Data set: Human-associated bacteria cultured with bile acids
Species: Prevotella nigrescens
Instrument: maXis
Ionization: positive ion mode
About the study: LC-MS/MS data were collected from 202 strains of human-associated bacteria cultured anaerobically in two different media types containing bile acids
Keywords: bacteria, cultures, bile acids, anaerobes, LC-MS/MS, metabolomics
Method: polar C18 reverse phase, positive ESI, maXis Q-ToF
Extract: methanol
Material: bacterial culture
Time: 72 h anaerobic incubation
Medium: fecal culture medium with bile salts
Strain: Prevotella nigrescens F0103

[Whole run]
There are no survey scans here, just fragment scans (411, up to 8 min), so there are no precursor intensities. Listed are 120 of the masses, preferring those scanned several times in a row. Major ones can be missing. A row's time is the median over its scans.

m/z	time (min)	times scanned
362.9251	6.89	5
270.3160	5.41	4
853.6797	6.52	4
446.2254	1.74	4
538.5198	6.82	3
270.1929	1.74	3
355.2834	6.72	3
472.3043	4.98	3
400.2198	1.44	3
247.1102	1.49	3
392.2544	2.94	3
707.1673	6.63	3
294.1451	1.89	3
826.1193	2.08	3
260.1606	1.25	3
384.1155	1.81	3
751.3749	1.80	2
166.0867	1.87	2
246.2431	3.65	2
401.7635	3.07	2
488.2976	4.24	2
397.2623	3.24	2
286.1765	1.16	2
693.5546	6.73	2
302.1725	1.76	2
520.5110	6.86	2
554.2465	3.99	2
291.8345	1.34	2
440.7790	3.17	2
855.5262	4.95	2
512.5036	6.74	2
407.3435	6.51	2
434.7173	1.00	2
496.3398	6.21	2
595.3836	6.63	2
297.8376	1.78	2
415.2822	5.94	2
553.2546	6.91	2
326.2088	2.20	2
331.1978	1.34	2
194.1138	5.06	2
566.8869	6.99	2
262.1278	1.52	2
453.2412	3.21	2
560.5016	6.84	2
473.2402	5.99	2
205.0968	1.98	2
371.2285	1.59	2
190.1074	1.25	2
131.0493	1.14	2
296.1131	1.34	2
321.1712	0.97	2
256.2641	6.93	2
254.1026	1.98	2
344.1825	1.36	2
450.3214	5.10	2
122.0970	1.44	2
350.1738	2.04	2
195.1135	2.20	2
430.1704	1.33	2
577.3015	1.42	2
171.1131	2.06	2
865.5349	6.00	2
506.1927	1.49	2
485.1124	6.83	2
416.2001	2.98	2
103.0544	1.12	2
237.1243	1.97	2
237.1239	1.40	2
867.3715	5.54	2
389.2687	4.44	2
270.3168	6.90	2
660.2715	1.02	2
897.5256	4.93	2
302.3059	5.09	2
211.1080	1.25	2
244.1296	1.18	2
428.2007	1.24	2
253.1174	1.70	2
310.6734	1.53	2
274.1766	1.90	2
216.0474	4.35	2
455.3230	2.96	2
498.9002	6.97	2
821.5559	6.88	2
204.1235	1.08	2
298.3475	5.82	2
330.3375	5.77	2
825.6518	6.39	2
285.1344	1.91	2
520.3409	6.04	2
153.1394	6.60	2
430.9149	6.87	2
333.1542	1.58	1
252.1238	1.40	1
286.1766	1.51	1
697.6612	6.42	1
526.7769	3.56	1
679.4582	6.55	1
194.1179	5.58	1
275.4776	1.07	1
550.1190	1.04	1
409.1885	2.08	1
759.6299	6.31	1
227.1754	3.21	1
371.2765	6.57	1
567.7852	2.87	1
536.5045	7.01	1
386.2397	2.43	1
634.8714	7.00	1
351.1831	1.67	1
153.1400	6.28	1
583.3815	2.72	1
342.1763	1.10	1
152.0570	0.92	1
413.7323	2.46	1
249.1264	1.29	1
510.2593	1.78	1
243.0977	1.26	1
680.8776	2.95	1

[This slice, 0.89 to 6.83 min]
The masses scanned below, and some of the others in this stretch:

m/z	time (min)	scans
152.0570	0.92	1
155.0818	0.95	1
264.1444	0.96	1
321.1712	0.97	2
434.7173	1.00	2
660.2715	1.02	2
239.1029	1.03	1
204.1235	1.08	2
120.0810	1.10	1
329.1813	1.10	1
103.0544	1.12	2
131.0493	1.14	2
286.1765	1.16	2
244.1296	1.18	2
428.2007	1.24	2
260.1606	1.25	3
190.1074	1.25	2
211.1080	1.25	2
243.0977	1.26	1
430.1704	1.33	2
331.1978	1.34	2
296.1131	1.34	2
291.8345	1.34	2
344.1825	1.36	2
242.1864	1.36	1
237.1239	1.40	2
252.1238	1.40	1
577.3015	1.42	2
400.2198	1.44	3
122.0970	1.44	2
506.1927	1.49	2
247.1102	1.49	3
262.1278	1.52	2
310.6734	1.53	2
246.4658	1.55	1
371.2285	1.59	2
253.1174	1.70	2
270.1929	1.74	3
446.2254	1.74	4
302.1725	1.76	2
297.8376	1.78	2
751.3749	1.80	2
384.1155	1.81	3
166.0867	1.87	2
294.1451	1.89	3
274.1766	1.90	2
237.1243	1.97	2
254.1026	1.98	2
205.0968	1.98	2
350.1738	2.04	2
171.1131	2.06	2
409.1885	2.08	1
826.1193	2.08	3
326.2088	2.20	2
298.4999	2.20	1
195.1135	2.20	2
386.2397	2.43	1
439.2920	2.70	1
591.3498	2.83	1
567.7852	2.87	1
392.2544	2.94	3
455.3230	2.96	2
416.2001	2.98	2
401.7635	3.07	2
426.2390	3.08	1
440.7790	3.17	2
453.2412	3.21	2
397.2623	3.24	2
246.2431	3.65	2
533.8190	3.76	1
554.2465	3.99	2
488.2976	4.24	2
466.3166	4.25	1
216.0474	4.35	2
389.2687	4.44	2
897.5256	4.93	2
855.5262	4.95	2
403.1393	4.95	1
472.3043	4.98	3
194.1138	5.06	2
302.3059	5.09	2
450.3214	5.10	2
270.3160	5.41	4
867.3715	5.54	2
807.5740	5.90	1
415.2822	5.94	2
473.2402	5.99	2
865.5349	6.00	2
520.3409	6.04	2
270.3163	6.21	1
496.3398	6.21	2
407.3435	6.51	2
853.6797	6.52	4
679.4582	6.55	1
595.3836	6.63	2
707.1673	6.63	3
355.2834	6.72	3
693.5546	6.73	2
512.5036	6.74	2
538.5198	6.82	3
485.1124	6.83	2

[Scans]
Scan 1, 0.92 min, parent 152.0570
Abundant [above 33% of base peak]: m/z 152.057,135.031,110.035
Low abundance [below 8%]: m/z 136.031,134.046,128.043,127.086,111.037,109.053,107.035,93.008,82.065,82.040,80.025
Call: guanine, C5H5N5O, [M+H]+, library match (level 2). SMILES Nc1nc(=O)c2[nH]cnc2[nH]1 Could also be Isoguanine (Nc1nc(=O)[nH]c2nc[nH]c12).
Peak assignments:
- 152.057 C5H6N5O+ (precursor)
- 135.031 C5H3N4O+ (NH3 lost)
- 134.046 C5H4N5+ (H2O lost)
- 110.035 C4H4N3O+ (CH2N2 lost)

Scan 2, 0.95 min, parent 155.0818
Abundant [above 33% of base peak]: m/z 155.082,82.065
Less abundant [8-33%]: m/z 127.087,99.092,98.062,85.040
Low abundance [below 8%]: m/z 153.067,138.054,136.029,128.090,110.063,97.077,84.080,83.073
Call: Ion formula C7H11N2O2+; adduct and structure open.
Peak assignments:
- 155.082 C7H11N2O2+ (precursor)
- 138.054 C7H8NO2+ (NH3 lost)
- 127.087 C6H11N2O+ (CO lost)
- 99.092 C5H11N2+ (C2O2 lost)
- 97.077 C5H9N2+ (C2H2O2 lost)
- 85.040 C3H5N2O+ (C4H6O lost)
- 82.065 C5H8N+ (C2H3NO2 lost)

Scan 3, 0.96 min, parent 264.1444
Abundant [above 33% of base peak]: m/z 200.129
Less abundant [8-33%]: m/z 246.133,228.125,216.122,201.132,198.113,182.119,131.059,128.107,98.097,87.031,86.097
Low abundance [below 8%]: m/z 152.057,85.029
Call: Ion formula C11H22NO6+; adduct and structure open. Class: Carboxylic acids and derivatives.
Peak assignments:
- 246.133 C11H20NO5+ (H2O lost)
- 228.125 C11H18NO4+ (2 H2O lost)
- 216.122 C10H18NO4+ (CH4O2 lost)
- 200.129 C10H18NO3+ (CH2O2 + H2O lost)
- 198.113 C10H16NO3+
- 182.119 C10H16NO2+
- 128.107 C7H14NO+ (C4H8O5 lost)
- 98.097 C6H12N+ (C5H10O6 lost)
- 86.097 C5H12N+ (C6H10O6 lost)
- 85.029 C4H5O2+ (C7H17NO4 lost)

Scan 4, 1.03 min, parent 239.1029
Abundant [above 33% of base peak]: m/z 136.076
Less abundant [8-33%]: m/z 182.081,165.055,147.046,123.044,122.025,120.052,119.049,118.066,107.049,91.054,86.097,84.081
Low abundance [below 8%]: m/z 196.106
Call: Tentative: Gly-Tyr (C11H14N2O4, [M+H]+), NCC(=O)NC(Cc1ccc(O)cc1)C(=O)O, or a close isomer.
Peak assignments:
- 182.081 C9H12NO3+ (C2H3NO lost)
- 165.055 C9H9O3+ (C2H6N2O lost)
- 136.076 C8H10NO+ (C3H5NO3 lost)
- 123.044 C7H7O2+ (C4H8N2O2 lost)
- 119.049 C8H7O+ (C3H8N2O3 lost)
- 118.066 C8H8N+ (C3H7NO4 lost)
- 107.049 C7H7O+ (C4H8N2O3 lost)
- 91.054 C7H7+ (C4H8N2O4 lost)

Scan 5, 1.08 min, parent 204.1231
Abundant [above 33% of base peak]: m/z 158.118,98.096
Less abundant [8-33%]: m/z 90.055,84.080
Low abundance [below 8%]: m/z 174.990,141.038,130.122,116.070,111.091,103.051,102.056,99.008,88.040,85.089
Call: Ion formula C9H18NO4+; adduct and structure open.
Peak assignments:
- 158.118 C8H16NO2+ (CH2O2 lost)
- 116.070 C5H10NO2+ (C4H8O2 lost)
- 98.096 C6H12N+ (C3H6O4 lost)
- 90.055 C3H8NO2+ (C6H10O2 lost)
- 88.040 C3H6NO2+ (C6H12O2 lost)
- 84.080 C5H10N+ (C4H8O4 lost)

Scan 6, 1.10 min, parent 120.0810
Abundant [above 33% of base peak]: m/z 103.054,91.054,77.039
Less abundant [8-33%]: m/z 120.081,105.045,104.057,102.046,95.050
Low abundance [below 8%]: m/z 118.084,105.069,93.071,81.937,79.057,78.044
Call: Ion formula C8H10N+; adduct and structure open. Possibly formed in the source.
Peak assignments:
- 120.081 C8H10N+ (precursor)
- 103.054 C8H7+ (NH3 lost)
- 91.054 C7H7+ (CH3N lost)
- 77.039 C6H5+ (C2H5N lost)

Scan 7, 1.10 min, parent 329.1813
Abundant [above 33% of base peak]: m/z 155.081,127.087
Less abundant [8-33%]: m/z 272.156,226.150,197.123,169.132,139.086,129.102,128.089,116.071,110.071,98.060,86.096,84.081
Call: Likely formula C14H24N4O5 ([M+H]+, ion C14H25N4O5+).
Peak assignments:
- 155.081 C7H11N2O2+ (C7H14N2O3 lost)
- 139.086 C7H11N2O+ (C7H14N2O4 lost)
- 129.102 C6H13N2O+
- 127.087 C6H11N2O+
- 116.071 C5H10NO2+
- 110.071 C5H8N3+
- 98.060 C5H8NO+
- 86.096 C5H12N+
- 84.081 C5H10N+
Structure candidates for C14H24N4O5 [M+H]+, most likely first:
- CC(C)C(NC(=O)C1CCCN1C(=O)CN)C(=O)NCC(=O)O (in silico) 0.13
- none of these 0.87

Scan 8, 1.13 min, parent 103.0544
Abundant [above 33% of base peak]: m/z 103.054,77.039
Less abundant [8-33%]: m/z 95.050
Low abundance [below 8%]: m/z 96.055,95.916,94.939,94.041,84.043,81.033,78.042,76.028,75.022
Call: Ion formula C8H7+; adduct and structure open.
Peak assignments:
- 103.054 C8H7+ (precursor)
- 77.039 C6H5+ (C2H2 lost)

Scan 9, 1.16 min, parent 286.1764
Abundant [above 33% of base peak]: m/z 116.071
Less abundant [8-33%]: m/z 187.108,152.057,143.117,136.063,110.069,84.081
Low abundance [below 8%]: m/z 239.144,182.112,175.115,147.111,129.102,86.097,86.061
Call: Likely formula C13H23N3O4 ([M+H]+, ion C13H24N3O4+). Class: Carboxylic acids and derivatives.
Peak assignments:
- 187.108 C8H15N2O3+ (C5H9NO lost)
- 143.117 C7H15N2O+ (C6H9NO3 lost)
- 136.063 C7H8N2O+•
- 129.102 C6H13N2O+ (C7H11NO3 lost)
- 116.071 C5H10NO2+ (C8H14N2O2 lost)
- 86.097 C5H12N+
- 86.061 C4H8NO+
- 84.081 C5H10N+
Structure candidates for C13H23N3O4 [M+H]+, most likely first:
- Val-Ala-Pro, CC(NC(=O)C(N)C(C)C)C(=O)N1CCCC1C(=O)O 0.14
- CC(C)CC(N)C(=O)NCC(=O)N1CCCC1C(=O)O 0.13
- Gly-Leu-Pro, CC(C)CC(NC(=O)CN)C(=O)N1CCCC1C(=O)O 0.12
- Gly-Ile-Pro, CCC(C)C(NC(=O)CN)C(=O)N1CCCC1C(=O)O 0.10
- Ala-Val-Pro, CC(N)C(=O)NC(C(=O)N1CCCC1C(=O)O)C(C)C 0.06
- none of these 0.45

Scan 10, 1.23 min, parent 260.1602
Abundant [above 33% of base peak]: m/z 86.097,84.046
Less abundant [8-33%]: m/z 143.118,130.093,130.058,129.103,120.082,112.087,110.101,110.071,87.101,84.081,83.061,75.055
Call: Ion formula C11H22N3O4+; adduct and structure open.
Peak assignments:
- 143.118 C7H15N2O+ (C4H7NO3 lost)
- 129.103 C6H13N2O+ (C5H9NO3 lost)
- 120.082 C8H10N+
- 112.087 C5H10N3+ (C6H12O4 lost)
- 110.071 C5H8N3+ (C6H14O4 lost)
- 86.097 C5H12N+ (C6H10N2O4 lost)
- 84.081 C5H10N+ (C6H12N2O4 lost)
- 83.061 C4H7N2+ (C7H15NO4 lost)
- 75.055 C2H7N2O+ (C9H15NO3 lost)
Structure candidates for C11H21N3O4 [M+H]+, most likely first:
- Gly-Ile-Ala, CCC(C)C(NC(=O)CN)C(=O)NC(C)C(=O)O 0.39
- none of these 0.61

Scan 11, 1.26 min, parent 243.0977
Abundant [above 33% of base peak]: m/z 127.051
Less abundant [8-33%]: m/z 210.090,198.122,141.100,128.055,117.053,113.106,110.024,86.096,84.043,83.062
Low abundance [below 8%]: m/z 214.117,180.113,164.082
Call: Likely formula C10H14N2O5 ([M+H]+, ion C10H15N2O5+).
Peak assignments:
- 127.051 C5H7N2O2+ (C5H8O3 lost)
- 110.024 C5H4NO2+ (C5H11NO3 lost)
Structure candidates for C10H14N2O5 [M+H]+, most likely first:
- Thymidine, Cc1cn(C2CC(O)C(CO)O2)c(=O)[nH]c1=O 0.26
- Cc1cn(C=CC(O)C(O)CO)c(=O)[nH]c1=O 0.05
- Cc1cn(C2COC(CO)OC2)c(=O)[nH]c1=O 0.05
- Cc1cn(C2OCC(CO)C2O)c(=O)[nH]c1=O 0.04
- none of these 0.60

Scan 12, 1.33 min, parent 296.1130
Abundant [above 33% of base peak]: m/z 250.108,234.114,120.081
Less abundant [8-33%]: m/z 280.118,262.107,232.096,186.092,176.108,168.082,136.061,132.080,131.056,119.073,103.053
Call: Likely formula C14H17NO6 ([M+H]+, ion C14H18NO6+).
Peak assignments:
- 250.108 C13H16NO4+ (CH2O2 lost)
- 234.114 C13H16NO3+ (CH2O3 lost)
- 232.096 C13H14NO3+ (CH2O2 + H2O lost)
- 186.092 C12H12NO+ (C2H6O5 lost)
- 176.108 C11H14NO+ (C3H4O5 lost)
- 136.061 C4H10NO4+ (C10H8O2 lost)
- 120.081 C8H10N+ (C6H8O6 lost)
- 119.073 C8H9N+•
Structure candidates for C14H17NO6 [M+H]+, most likely first:
- 2-[[(1R)-1-carboxy-2-phenylethyl]amino]pentanedioic acid, O=C(O)CCC(NC(Cc1ccccc1)C(=O)O)C(=O)O 0.19
- none of these 0.81

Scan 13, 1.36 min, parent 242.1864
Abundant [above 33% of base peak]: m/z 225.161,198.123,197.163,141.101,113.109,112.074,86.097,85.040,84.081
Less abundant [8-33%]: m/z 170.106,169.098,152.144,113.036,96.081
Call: Ion formula C12H24N3O2+; adduct and structure open.
Peak assignments:
- 225.161 C12H21N2O2+ (NH3 lost)
- 169.098 C8H13N2O2+ (C4H11N lost)
- 152.144 C10H18N+ (C2H6N2O2 lost)
- 113.109 C6H13N2+ (C6H11NO2 lost)
- 96.081 C6H10N+ (C6H14N2O2 lost)
- 86.097 C5H12N+ (C7H12N2O2 lost)
- 85.040 C3H5N2O+ (C9H19NO lost)
- 84.081 C5H10N+ (C7H14N2O2 lost)
Structure candidates for C12H23N3O2 [M+H]+, most likely first:
- 3-(4-aminobutyl)-6-(2-methylpropyl)piperazine-2,5-dione, CC(C)CC1NC(=O)C(CCCCN)NC1=O 0.34
- 3-(4-aminobutyl)-6-[(2S)-butan-2-yl]piperazine-2,5-dione, CCC(C)C1NC(=O)C(CCCCN)NC1=O (in silico) 0.12
- none of these 0.54

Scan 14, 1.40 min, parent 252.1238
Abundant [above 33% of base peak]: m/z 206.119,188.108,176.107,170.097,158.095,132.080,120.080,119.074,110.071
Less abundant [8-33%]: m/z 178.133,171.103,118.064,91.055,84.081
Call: Likely formula C13H17NO4 ([M+H]+, ion C13H18NO4+).
Peak assignments:
- 206.119 C12H16NO2+ (CH2O2 lost)
- 188.108 C12H14NO+ (CH2O2 + H2O lost)
- 176.107 C11H14NO+ (C2H4O3 lost)
- 170.097 C12H12N+
- 132.080 C9H10N+ (C4H8O4 lost)
- 120.080 C8H10N+ (C5H8O4 lost)
- 119.074 C8H9N+•
- 91.055 C7H7+ (C6H11NO4 lost)
- 84.081 C5H10N+ (C8H8O4 lost)
Structure candidates for C13H17NO4 [M+H]+, most likely first:
- O=C(O)C1CC(O)CN1CC(O)c1ccccc1 0.07
- O=C(O)C(Cc1ccccc1)NCC(O)C1CO1 (in silico) 0.03
- none of these 0.90

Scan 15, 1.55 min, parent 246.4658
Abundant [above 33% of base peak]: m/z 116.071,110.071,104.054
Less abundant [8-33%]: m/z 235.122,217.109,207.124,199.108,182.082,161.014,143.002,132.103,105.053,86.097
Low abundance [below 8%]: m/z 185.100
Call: Formula: undetermined. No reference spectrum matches.

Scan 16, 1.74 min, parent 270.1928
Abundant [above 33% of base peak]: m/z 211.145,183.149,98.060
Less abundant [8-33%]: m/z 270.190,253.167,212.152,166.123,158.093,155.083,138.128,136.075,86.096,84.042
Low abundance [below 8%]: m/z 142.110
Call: Likely formula C12H23N5O2 ([M+H]+, ion C12H24N5O2+). Class: Carboxylic acids and derivatives.
Peak assignments:
- 270.190 C12H24N5O2+ (precursor)
- 253.167 C12H21N4O2+ (NH3 lost)
- 212.152 C9H18N5O+ (C3H6O lost)
- 211.145 C11H19N2O2+ (CH5N3 lost)
- 183.149 C10H19N2O+ (C2H5N3O lost)
- 166.123 C10H16NO+ (C2H8N4O lost)
- 158.093 C6H12N3O2+ (C6H12N2 lost)
- 142.110 C5H12N5+ (C7H12O2 lost)
- 138.128 C9H16N+ (C3H8N4O2 lost)
- 98.060 C5H8NO+ (C7H16N4O lost)
- 86.096 C5H12N+ (C7H12N4O2 lost)
Structure candidates for C12H23N5O2 [M+H]+, most likely first:
- cyclo(L-Leu-Arg), CC(C)CC1NC(=O)C(CCCNC(=N)N)NC1=O 0.49
- CCC(C)C1NC(=O)C(CCCNC(=N)N)NC1=O (in silico) 0.08
- none of these 0.43

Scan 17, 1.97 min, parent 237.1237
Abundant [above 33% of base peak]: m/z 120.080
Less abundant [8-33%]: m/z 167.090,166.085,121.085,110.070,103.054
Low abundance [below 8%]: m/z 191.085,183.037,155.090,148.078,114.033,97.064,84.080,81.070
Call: Likely formula C12H16N2O3 ([M+H]+, ion C12H17N2O3+). Class: Carboxylic acids and derivatives.
Peak assignments:
- 120.080 C8H10N+ (C4H7NO3 lost)
- 103.054 C8H7+ (C4H10N2O3 lost)
- 97.064 C6H9O+ (C6H8N2O2 lost)
- 84.080 C5H10N+ (C7H7NO3 lost)
- 81.070 C6H9+ (C6H8N2O3 lost)
Structure candidates for C12H16N2O3 [M+H]+, most likely first:
- Ala-phe, CC(N)C(=O)NC(Cc1ccccc1)C(=O)O 0.23
- beta-Ala-Phe, NCCC(=O)NC(Cc1ccccc1)C(=O)O 0.19
- none of these 0.58

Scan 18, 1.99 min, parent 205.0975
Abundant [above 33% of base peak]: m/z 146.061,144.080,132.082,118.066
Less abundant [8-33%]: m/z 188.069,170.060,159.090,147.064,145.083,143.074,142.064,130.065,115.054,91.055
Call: C11H12N2O2, seen as [M+H]+. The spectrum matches Tryptophan, NC(Cc1c[nH]c2ccccc12)C(=O)O (MSI level 2).
Peak assignments:
- 170.060 C11H8NO+ (H2O + NH3 lost)
- 146.061 C9H8NO+ (C2H5NO lost)
- 144.080 C10H10N+ (CH3NO2 lost)
- 132.082 C9H10N+ (C2H3NO2 lost)
- 130.065 C9H8N+ indolylmethyl (quinolinium)
- 118.066 C8H8N+ (C3H5NO2 lost)
- 115.054 C9H7+ (C2H6N2O2 lost)
- 91.055 C7H7+ (C4H6N2O2 lost)

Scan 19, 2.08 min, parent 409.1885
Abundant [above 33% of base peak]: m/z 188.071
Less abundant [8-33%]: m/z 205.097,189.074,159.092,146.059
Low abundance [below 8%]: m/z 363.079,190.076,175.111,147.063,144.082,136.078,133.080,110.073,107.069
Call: Ion formula C22H25N4O4+; adduct and structure open.
Peak assignments:
- 205.097 C11H13N2O2+
- 188.071 C11H10NO2+
- 159.092 C10H11N2+

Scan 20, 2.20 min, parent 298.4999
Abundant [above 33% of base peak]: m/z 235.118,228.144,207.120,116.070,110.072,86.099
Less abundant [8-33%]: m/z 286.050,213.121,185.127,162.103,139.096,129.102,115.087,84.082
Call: Formula: undetermined. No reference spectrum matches.

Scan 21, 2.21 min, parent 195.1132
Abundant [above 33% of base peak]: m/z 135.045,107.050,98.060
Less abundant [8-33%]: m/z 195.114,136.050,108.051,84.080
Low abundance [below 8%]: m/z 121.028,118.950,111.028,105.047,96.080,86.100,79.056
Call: Ion formula C10H15N2O2+; adduct and structure open.
Peak assignments:
- 195.114 C10H15N2O2+ (precursor)
- 135.045 C8H7O2+ (C2H8N2 lost)
- 121.028 C7H5O2+ (C3H10N2 lost)
- 107.050 C7H7O+ (C3H8N2O lost)
- 98.060 C5H8NO+ (C5H7NO lost)
- 96.080 C6H10N+ (C4H5NO2 lost)
- 84.080 C5H10N+ (C5H5NO2 lost)

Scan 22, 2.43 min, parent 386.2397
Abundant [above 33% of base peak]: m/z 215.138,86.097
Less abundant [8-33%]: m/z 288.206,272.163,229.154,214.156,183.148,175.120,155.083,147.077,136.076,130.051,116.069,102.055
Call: Best ion formula, uncertain: C17H32N5O5+. The call may need more than this one scan.
Peak assignments:
- 214.156 C10H20N3O2+ (C7H12N2O3 lost)
- 147.077 C5H11N2O3+
- 136.076 C8H10NO+
- 102.055 C4H8NO2+
- 86.097 C5H12N+

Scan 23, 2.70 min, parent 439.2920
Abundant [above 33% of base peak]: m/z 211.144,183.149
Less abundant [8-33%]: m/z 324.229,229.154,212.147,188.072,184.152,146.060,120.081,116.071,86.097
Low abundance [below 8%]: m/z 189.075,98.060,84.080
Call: Likely formula C22H38N4O5 ([M+H]+, ion C22H39N4O5+).
Peak assignments:
- 324.229 C17H30N3O3+ (C5H9NO2 lost)
- 229.154 C11H21N2O3+
- 211.144 C11H19N2O2+
- 188.072 C11H10NO2+
- 183.149 C10H19N2O+
- 146.060 C9H8NO+
- 120.081 C8H10N+
- 116.071 C5H10NO2+
- 98.060 C5H8NO+
- 86.097 C5H12N+
- 84.080 C5H10N+
Structure candidates for C22H38N4O5 [M+H]+, most likely first:
- CC(C)CC(N)C(=O)N1CCCC1C(=O)NC(CC(C)C)C(=O)N1CCCC1C(=O)O (in silico) 0.07
- CCC(C)C(N)C(=O)N1CCCC1C(=O)NC(CC(C)C)C(=O)N1CCCC1C(=O)O (in silico) 0.04
- CCC(C)C(NC(=O)C1CCCN1C(=O)C(N)CC(C)C)C(=O)N1CCCC1C(=O)O (in silico) 0.03
- none of these 0.86

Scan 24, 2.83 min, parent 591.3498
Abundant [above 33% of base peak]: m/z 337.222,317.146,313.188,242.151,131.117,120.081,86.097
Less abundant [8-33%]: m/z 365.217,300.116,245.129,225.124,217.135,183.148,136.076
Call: Likely formula C29H46N6O7 ([M+H]+, ion C29H47N6O7+). Class: Polypeptides. This scan alone may not settle the call.
Peak assignments:
- 317.146 C12H21N4O6+
- 313.188 C14H25N4O4+
- 300.116 C21H16O2+•
- 245.129 C14H17N2O2+
- 242.151 C11H20N3O3+
- 225.124 C11H17N2O3+
- 217.135 C13H17N2O+
- 136.076 C8H10NO+
- 131.117 C6H15N2O+
- 120.081 C8H10N+
- 86.097 C5H12N+

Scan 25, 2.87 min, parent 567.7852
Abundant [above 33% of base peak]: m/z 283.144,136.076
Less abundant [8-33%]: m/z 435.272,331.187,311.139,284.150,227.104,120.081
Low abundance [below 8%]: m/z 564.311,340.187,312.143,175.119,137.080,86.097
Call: Fragments with one fitting formula: 120.081 C8H10N+, 86.097 C5H12N+. Formula: undetermined. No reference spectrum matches.

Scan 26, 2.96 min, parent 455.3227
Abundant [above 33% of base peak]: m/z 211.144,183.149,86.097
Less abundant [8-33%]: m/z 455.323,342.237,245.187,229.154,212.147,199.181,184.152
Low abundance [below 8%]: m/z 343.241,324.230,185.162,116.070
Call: Likely formula C23H42N4O5 ([M+H]+, ion C23H43N4O5+).
Peak assignments:
- 455.323 C23H43N4O5+ (precursor)
- 324.230 C17H30N3O3+ (C6H13NO2 lost)
- 245.187 C12H25N2O3+
- 229.154 C11H21N2O3+
- 211.144 C11H19N2O2+
- 199.181 C11H23N2O+
- 183.149 C10H19N2O+
- 116.070 C5H10NO2+
- 86.097 C5H12N+

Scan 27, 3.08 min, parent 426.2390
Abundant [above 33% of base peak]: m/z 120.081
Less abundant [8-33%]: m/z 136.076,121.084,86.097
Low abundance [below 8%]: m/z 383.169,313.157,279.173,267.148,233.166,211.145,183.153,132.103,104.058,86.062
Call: Likely formula C24H31N3O4 ([M+H]+, ion C24H32N3O4+). Class: Polypeptides.
Peak assignments:
- 233.166 C14H21N2O+ (C10H11NO3 lost)
- 211.145 C11H19N2O2+
- 136.076 C8H10NO+
- 120.081 C8H10N+
- 86.097 C5H12N+
Structure candidates for C24H31N3O4 [M+H]+, most likely first:
- Phe-Leu-Phe, CC(C)CC(NC(=O)C(N)Cc1ccccc1)C(=O)NC(Cc1ccccc1)C(=O)O 0.25
- Leu-Phe-Phe, CC(C)CC(N)C(=O)NC(Cc1ccccc1)C(=O)NC(Cc1ccccc1)C(=O)O 0.17
- Phe-Ile-Phe, CCC(C)C(NC(=O)C(N)Cc1ccccc1)C(=O)NC(Cc1ccccc1)C(=O)O 0.06
- Phe-Phe-Leu, CC(C)CC(NC(=O)C(Cc1ccccc1)NC(=O)C(N)Cc1ccccc1)C(=O)O 0.05
- none of these 0.47

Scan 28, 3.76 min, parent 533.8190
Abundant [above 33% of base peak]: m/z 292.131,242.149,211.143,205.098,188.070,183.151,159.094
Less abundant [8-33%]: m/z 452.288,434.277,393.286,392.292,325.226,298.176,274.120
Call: Formula: undetermined. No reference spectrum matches.

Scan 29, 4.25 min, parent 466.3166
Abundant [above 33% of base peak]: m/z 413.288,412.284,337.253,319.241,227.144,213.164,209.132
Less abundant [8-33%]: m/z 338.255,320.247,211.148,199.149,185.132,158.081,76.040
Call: C26H43NO6, [M+H]+: glycocholic acid or an isomer (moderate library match). CC(CCC(=O)NCC(=O)O)C1CCC2C3C(O)CC4CC(O)CCC4(C)C3CC(O)C12C.
Peak assignments:
- 412.284 C26H38NO3+ (3 H2O lost)
- 337.253 C24H33O+
- 319.241 C24H31+
- 227.144 C16H19O+
- 213.164 C16H21+
- 211.148 C16H19+
- 209.132 C16H17+
- 199.149 C15H19+
- 185.132 C14H17+
- 158.081 C7H12NO3+
- 76.040 C2H6NO2+

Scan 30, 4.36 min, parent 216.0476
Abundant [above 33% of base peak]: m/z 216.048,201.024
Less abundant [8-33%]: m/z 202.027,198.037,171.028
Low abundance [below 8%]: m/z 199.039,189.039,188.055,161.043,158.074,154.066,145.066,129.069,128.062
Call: Likely formula C12H9NOS ([M+H]+, ion C12H10NOS+).
Peak assignments:
- 216.048 C12H10NOS+ (precursor)
- 201.024 C11H7NOS+•
- 198.037 C12H8NS+ (H2O lost)
- 171.028 C11H7S+ (CH3NO lost)
- 161.043 C10H9S+ (C2HNO lost)
- 154.066 C11H8N+ (CH2OS lost)
- 145.066 C10H9O+ (C2HNS lost)

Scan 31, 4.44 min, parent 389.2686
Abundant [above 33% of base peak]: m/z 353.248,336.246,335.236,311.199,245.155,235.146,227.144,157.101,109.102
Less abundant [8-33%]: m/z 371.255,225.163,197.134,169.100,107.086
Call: Ion formula C24H37O4+; adduct and structure open.
Peak assignments:
- 353.248 C24H33O2+ (2 H2O lost)
- 336.246 C24H32O+•
- 335.236 C24H31O+ (3 H2O lost)
- 245.155 C16H21O2+ (C8H16O2 lost)
- 227.144 C16H19O+ (C8H18O3 lost)
- 225.163 C17H21+ (C7H16O4 lost)
- 157.101 C12H13+
- 109.102 C8H13+
- 107.086 C8H11+

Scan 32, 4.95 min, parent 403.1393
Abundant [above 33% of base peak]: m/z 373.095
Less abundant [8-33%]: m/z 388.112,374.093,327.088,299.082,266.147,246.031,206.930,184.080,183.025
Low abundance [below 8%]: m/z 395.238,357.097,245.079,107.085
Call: Likely formula C21H22O8 ([M+H]+, ion C21H23O8+).
Peak assignments:
- 373.095 C19H17O8+ (C2H6 lost)
- 357.097 C19H17O7+ (C2H6O lost)
- 327.088 C18H15O6+ (C3H8O2 lost)
- 107.085 C8H11+
Structure candidates for C21H22O8 [M+H]+, most likely first:
- Hexamethylquercetagetin, COc1ccc(-c2oc3cc(OC)c(OC)c(OC)c3c(=O)c2OC)cc1OC 0.14
- COc1ccc(OC)c(-c2cc(=O)c3c(OC)c(OC)c(OC)c(OC)c3o2)c1 0.05
- Nobiletin, COc1ccc(-c2cc(=O)c3c(OC)c(OC)c(OC)c(OC)c3o2)cc1OC 0.03
- none of these 0.78

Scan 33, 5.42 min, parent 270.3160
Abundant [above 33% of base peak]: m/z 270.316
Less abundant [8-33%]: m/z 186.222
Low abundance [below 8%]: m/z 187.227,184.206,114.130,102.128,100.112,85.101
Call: Ion formula C18H40N+; adduct and structure open.
Peak assignments:
- 270.316 C18H40N+ (precursor)
- 186.222 C12H28N+ (C6H12 lost)
- 184.206 C12H26N+ (C6H14 lost)
- 102.128 C6H16N+ (C12H24 lost)
- 85.101 C6H13+ (C12H27N lost)

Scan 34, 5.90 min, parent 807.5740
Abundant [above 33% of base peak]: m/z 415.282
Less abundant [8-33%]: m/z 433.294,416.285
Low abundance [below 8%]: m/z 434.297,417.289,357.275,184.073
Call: Ion formula C48H80NaO8+; adduct and structure open.
Peak assignments:
- 415.282 C24H40NaO4+

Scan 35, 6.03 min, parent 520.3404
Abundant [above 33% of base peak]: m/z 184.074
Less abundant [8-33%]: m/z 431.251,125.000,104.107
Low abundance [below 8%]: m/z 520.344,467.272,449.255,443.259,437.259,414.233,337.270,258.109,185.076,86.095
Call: lysophosphatidylcholine; LPC 18:2; C26H50NO7P; [M+H]+.
Peak assignments:
- 520.344 C26H51NO7P+ (precursor)
- 443.259 C23H40O6P+
- 184.074 C5H15NO4P+
- 125.000 C2H6O4P+
- 104.107 C5H14NO+

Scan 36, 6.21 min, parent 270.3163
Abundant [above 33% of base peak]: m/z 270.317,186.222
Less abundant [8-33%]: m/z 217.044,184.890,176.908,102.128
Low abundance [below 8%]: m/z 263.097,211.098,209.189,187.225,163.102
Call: Ion formula C18H40N+; adduct and structure open.
Peak assignments:
- 270.317 C18H40N+ (precursor)
- 186.222 C12H28N+ (C6H12 lost)
- 102.128 C6H16N+ (C12H24 lost)

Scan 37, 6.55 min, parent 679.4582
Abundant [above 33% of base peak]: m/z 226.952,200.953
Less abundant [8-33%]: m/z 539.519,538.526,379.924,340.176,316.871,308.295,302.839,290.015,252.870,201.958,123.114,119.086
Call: Fragments with one fitting formula: 119.086 C9H11+. Formula: undetermined. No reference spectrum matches.

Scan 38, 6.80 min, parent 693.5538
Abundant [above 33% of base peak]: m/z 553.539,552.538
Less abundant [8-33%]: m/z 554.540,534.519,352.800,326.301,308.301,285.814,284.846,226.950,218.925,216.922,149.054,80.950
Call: Best ion formula, uncertain: C37H78N2O7P+.

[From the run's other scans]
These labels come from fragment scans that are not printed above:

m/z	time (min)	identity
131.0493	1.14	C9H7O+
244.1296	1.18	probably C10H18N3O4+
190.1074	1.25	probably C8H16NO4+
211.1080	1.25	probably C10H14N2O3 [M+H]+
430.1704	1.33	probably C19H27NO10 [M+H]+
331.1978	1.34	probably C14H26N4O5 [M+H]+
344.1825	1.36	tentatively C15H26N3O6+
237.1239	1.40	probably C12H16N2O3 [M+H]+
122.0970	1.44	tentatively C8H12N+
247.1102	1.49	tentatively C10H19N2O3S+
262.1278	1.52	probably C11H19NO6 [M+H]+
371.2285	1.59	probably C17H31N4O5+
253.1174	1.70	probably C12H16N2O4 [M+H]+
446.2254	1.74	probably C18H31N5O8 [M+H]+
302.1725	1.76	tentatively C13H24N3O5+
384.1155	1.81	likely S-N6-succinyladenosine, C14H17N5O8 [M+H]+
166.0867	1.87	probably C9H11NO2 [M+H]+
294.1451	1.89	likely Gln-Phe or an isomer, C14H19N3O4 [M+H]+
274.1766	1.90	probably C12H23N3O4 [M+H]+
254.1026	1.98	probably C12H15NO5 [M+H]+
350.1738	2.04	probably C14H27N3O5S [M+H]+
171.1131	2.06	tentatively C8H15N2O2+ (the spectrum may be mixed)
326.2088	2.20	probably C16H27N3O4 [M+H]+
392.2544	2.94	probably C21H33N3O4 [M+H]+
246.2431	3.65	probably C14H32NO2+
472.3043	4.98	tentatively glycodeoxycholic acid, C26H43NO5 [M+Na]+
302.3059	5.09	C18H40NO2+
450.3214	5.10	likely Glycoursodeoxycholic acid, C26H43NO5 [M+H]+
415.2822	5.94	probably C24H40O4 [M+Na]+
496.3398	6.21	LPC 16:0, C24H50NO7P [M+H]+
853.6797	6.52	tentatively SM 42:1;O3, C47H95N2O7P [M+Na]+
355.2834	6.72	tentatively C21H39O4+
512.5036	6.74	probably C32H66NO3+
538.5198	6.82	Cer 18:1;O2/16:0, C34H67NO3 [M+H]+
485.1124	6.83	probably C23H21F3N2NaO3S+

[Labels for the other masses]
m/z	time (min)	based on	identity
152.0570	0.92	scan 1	putatively guanine or an isomer, C5H5N5O [M+H]+
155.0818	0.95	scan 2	C7H11N2O2+
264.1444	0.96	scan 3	C11H22NO6+
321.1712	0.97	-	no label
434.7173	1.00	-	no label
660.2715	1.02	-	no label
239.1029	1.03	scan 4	tentatively Gly-Tyr or an isomer, C11H14N2O4 [M+H]+
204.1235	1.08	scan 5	C9H18NO4+
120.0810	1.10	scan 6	C8H10N+
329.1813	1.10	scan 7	probably C14H24N4O5 [M+H]+
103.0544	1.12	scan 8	C8H7+
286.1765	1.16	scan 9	probably C13H23N3O4 [M+H]+
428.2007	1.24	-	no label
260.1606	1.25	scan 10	C11H22N3O4+
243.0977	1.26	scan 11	probably C10H14N2O5 [M+H]+
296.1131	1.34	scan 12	probably C14H17NO6 [M+H]+
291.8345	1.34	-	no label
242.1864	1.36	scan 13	C12H24N3O2+
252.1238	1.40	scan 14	probably C13H17NO4 [M+H]+
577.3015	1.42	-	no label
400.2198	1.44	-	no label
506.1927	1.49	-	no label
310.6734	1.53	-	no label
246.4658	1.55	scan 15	no label
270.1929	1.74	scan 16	probably C12H23N5O2 [M+H]+
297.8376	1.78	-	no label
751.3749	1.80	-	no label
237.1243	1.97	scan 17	probably C12H16N2O3 [M+H]+
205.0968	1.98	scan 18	putatively Tryptophan, C11H12N2O2 [M+H]+
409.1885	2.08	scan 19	C22H25N4O4+
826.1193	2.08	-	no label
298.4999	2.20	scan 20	no label
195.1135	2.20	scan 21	C10H15N2O2+
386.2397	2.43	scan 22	tentatively C17H32N5O5+
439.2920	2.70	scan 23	probably C22H38N4O5 [M+H]+
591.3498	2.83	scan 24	probably C29H46N6O7 [M+H]+
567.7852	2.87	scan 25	no label
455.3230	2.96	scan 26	probably C23H42N4O5 [M+H]+
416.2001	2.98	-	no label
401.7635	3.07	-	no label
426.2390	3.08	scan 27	probably C24H31N3O4 [M+H]+
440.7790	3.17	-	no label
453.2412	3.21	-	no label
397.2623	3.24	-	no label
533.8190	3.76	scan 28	no label
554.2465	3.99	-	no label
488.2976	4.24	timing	probably [M+Na]+ of the molecule that gives 466.3166 (tentatively glycocholic acid or an isomer)
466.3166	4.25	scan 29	tentatively glycocholic acid or an isomer, C26H43NO6 [M+H]+
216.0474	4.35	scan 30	probably C12H9NOS [M+H]+
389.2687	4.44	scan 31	C24H37O4+
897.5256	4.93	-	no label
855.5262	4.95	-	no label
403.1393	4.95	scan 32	probably C21H22O8 [M+H]+
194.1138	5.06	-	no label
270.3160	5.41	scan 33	C18H40N+
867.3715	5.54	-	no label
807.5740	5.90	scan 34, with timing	probably [2M+Na]+ of the molecule that gives 415.2822 (C24H40O4)
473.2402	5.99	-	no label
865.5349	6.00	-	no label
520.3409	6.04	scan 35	LPC 18:2, C26H50NO7P [M+H]+
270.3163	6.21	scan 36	C18H40N+
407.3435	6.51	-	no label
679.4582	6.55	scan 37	no label
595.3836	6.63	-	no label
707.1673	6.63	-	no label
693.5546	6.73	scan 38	tentatively C37H78N2O7P+

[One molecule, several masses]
- At 4.25 min, 2 masses probably come from one molecule, tentatively glycocholic acid or an isomer (C26H43NO6): 466.3166 [M+H]+ and 488.2976 [M+Na]+.
- At 5.94 min, 2 masses probably come from one molecule, C24H40O4: 415.2822 [M+Na]+ and 807.5740 [2M+Na]+.